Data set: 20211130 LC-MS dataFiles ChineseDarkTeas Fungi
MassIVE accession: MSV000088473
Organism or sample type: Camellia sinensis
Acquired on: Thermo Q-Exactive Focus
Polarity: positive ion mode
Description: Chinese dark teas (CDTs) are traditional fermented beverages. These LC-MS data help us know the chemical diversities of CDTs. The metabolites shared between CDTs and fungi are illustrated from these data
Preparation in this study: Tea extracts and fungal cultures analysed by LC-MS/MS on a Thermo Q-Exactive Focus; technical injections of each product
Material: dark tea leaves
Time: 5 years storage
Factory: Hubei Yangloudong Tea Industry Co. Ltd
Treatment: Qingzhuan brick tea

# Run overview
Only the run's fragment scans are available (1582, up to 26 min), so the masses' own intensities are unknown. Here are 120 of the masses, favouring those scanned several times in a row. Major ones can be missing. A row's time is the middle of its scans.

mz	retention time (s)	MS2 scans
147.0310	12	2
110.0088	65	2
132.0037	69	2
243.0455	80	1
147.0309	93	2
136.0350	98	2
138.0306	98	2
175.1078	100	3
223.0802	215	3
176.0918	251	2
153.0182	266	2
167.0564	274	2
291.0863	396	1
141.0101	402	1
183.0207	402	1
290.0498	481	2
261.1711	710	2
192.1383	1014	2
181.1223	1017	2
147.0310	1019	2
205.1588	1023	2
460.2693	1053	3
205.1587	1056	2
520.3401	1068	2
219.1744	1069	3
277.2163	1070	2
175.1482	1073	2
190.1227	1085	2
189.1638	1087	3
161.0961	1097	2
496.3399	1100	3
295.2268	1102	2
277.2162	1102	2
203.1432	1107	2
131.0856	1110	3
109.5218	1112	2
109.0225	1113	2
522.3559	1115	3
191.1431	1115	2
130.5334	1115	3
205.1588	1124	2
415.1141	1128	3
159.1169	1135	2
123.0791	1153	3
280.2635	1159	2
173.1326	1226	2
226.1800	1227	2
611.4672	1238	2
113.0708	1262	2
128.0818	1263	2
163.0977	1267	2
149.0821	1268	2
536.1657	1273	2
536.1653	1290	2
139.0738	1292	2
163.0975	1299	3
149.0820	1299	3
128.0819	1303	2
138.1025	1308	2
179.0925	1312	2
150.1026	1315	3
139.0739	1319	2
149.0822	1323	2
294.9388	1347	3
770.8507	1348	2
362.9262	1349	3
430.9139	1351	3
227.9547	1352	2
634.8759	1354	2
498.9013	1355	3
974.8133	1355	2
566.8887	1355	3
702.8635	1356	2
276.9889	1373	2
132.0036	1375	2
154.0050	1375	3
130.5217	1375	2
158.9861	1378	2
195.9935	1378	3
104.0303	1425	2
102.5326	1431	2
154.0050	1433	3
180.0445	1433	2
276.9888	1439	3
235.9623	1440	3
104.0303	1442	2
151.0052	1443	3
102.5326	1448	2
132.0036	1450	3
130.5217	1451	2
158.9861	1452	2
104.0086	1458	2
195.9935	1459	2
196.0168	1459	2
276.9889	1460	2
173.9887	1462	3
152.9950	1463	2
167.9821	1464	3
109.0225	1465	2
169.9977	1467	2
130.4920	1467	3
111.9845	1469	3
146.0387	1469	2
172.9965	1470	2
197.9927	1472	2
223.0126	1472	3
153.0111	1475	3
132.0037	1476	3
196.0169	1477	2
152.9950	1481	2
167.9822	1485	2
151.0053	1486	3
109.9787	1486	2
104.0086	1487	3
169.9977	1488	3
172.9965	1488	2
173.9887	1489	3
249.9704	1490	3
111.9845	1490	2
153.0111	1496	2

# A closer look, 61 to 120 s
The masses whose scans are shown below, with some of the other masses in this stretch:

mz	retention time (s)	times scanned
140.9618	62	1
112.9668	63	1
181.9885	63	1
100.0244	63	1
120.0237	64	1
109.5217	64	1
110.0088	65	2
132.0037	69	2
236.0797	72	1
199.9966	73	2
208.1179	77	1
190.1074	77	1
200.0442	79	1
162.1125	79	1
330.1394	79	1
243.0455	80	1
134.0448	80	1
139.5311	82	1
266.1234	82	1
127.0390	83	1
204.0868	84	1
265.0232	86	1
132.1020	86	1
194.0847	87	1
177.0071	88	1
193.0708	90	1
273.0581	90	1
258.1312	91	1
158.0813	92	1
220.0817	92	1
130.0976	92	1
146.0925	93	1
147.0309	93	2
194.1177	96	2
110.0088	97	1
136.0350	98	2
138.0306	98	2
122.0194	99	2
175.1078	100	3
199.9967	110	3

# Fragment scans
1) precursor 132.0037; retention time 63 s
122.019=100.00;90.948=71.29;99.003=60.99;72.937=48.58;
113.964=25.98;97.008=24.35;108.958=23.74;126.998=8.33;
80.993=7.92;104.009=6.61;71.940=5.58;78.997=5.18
Reads as inorganic or metal-containing ion. Confidence 0.80.

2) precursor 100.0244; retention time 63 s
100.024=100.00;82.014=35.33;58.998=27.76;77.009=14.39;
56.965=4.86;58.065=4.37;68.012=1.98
Likely magnesium adduct ion: MgC2H6NO2+. This scan alone may not settle the call. Confidence 0.86.

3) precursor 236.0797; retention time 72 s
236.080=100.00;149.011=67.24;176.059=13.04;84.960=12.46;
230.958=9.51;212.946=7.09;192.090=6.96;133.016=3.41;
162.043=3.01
[M+K]+ of C9H15N3O2; best candidate, uncertain: Hercynine, C[N+](C)(C)C(Cc1cnc[nH]1)C(=O)[O-]. Confidence 0.59. Likely class: Carboxylic acids and derivatives. This ion alone may not settle the call.
Fragment ions: 133.016: C5H6KN2+; 149.011: C5H6KN2O+ (C4H9NO lost); 162.043: C6H9KN3+ (C3H6O2 lost); 176.059: C7H11KN3+ (C2H4O2 lost); 192.090: C8H15KN3+ (CO2 lost); 236.080: precursor

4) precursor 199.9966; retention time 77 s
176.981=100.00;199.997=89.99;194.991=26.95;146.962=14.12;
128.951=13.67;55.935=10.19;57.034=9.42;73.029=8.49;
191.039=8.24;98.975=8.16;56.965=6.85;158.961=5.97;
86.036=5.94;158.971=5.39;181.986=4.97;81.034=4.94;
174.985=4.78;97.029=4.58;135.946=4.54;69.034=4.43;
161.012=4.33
Likely iron adduct ion: FeC2H9N4O2Na+. Confidence 0.93.

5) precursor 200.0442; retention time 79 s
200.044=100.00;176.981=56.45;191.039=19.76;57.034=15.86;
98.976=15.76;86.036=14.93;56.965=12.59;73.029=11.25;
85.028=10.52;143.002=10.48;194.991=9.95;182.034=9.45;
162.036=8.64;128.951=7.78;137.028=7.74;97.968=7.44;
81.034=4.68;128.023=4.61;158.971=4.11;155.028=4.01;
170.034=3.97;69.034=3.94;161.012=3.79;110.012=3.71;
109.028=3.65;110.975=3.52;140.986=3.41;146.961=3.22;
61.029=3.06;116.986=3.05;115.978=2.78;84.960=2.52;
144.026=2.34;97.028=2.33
Precursor loses H2O to 182.034. Low-mass fragments fit 109.028 C6H5O2+, 81.034 C5H5O+, 69.034 C4H5O+, 61.029 C2H5O2+, 57.034 C3H5O+.

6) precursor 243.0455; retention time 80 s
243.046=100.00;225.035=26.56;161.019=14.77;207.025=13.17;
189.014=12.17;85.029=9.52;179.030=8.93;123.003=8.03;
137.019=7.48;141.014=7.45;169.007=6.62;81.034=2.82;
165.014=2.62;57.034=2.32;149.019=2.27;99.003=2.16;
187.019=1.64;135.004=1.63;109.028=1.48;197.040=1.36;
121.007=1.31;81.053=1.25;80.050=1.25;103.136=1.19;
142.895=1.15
Precursor loses H2O to 225.035, 2 H2O to 207.025, 3 H2O to 189.014, CH2O2 + H2O to 179.030. Low-mass fragments fit 85.029 C4H5O2+, 57.034 C3H5O+.

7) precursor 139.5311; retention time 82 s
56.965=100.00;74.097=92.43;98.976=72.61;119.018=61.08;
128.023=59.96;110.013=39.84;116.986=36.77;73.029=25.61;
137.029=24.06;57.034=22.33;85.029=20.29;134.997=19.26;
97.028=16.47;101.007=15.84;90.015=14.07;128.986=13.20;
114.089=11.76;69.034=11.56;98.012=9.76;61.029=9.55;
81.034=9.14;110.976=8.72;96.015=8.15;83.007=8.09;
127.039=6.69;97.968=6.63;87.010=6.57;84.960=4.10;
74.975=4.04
No confident match or formula.

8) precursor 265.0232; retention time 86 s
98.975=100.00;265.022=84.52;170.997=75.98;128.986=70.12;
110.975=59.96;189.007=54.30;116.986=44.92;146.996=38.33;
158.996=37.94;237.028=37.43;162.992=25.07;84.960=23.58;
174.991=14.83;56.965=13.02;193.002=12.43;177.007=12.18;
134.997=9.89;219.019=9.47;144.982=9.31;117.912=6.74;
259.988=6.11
Likely calcium adduct ion: CaC7H13O8+. Confidence 0.97.

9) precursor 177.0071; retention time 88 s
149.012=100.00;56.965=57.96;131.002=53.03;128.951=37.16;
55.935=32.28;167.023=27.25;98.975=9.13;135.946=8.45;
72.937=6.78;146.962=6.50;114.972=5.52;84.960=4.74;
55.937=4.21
Reads as inorganic or metal-containing ion. Confidence 0.80.

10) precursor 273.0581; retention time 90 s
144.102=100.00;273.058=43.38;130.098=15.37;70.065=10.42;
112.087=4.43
Low-mass fragments fit 70.065 C4H8N+.

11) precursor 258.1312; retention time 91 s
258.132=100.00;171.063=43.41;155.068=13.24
Ion C10H21NNaO5+, likely [M+Na]+ of C10H21NO5; structure open. Confidence 0.79.
Fragment ions: 155.068: C6H12NaO3+; 171.063: C6H12NaO4+ (C4H9NO lost); 258.132: precursor

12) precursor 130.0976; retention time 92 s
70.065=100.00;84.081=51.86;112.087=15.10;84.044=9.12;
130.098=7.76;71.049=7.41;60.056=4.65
Ion formula C5H12N3O+; adduct and structure open. Confidence 0.98.
Fragment ions: 70.065: C4H8N+ (CH4N2O lost); 71.049: C4H7O+ (CH5N3 lost); 84.044: C4H6NO+ (CH6N2 lost); 112.087: C5H10N3+ (H2O lost); 130.098: precursor

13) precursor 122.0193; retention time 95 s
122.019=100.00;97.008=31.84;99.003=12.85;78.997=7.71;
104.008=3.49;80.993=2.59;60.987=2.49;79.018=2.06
Precursor loses H2O to 104.008.

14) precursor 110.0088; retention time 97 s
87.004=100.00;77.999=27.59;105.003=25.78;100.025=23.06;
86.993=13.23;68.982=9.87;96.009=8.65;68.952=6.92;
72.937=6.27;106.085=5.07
Likely magnesium adduct ion: MgC3H4NO2+. Confidence 0.67.

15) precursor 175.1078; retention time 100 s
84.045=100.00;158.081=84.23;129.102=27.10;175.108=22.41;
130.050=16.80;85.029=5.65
Likely Theanine, CCNC(=O)CCC(N)C(=O)O (C7H14N2O3, [M+H]+). Confidence 0.88. Likely class: Carboxylic acids and derivatives.
Fragment ions: 84.045: C4H6NO+ (C3H9NO2 lost); 85.029: C4H5O2+ (C3H10N2O lost); 129.102: C6H13N2O+ (CH2O2 lost); 130.050: C5H8NO3+ (C2H7N lost); 158.081: C7H12NO3+ (NH3 lost); 175.108: precursor
Chance of each structure for C7H14N2O3 [M+H]+: Theanine, CCNC(=O)CCC(N)C(=O)O, p=0.88; none of these, p=0.12

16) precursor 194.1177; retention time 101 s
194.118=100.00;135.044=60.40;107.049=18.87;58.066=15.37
[M]+ of C11H16NO2; a weak lead is (4-carboxyphenyl)methyl-trimethylazanium, C[N+](C)(C)Cc1ccc(C(=O)O)cc1 or something close to it. Confidence 0.52.
Fragment ions: 58.066: C3H8N+; 107.049: C7H7O+ (C4H9NO lost); 135.044: C8H7O2+ (C3H9N lost); 194.118: precursor
Chance of each structure for C11H16NO2 [M]+: (4-carboxyphenyl)methyl-trimethylazanium, C[N+](C)(C)Cc1ccc(C(=O)O)cc1, p=0.35; (3-carboxyphenyl)methyl-trimethylazanium, C[N+](C)(C)Cc1cccc(C(=O)O)c1, p=0.06; none of these, p=0.59

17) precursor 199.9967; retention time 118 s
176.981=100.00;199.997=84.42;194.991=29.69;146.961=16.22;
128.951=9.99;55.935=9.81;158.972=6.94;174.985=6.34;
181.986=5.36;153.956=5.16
Reads as inorganic or metal-containing ion. Confidence 0.80.

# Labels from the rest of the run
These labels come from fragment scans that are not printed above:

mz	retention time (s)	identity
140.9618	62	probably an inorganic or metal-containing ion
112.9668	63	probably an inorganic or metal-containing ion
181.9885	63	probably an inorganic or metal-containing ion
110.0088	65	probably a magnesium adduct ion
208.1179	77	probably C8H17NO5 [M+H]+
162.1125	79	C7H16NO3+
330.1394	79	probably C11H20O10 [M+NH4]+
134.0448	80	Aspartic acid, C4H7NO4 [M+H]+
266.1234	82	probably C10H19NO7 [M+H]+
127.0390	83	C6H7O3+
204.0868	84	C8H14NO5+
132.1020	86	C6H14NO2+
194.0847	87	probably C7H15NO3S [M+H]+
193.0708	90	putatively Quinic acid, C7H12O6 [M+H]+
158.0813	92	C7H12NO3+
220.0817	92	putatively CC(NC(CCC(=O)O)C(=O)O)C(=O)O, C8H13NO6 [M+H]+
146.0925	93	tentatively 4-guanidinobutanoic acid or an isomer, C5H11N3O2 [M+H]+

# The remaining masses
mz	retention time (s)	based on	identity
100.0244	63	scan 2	probably a magnesium adduct ion
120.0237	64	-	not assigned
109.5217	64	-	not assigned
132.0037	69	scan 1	probably an inorganic or metal-containing ion
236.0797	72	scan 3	tentatively Hercynine, C9H15N3O2 [M+K]+
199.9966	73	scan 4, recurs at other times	probably an iron adduct ion (perhaps background, or a peak's tail)
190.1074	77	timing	probably [M+H-H2O]+ of the molecule that gives 208.1179 (C8H17NO5)
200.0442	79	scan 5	not assigned
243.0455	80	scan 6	not assigned
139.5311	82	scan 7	not assigned
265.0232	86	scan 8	probably a calcium adduct ion
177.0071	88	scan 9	probably an inorganic or metal-containing ion
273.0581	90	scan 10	not assigned
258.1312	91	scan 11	probably C10H21NO5 [M+Na]+
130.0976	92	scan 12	C5H12N3O+
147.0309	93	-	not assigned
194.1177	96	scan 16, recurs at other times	tentatively (4-carboxyphenyl)methyl-trimethylazanium or an isomer, C11H16NO2 [M]+, usually a lab contaminant (perhaps background, or a peak's tail)
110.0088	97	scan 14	probably a magnesium adduct ion
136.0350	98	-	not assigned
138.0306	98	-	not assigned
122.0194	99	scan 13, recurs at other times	not assigned (perhaps background, or a peak's tail)
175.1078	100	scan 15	likely Theanine, C7H14N2O3 [M+H]+
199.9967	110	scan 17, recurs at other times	probably an inorganic or metal-containing ion (perhaps background, or a peak's tail)

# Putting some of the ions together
- At 77 s, 2 masses probably come from one molecule, C8H17NO5: 208.1179 [M+H]+ and 190.1074 [M+H-H2O]+.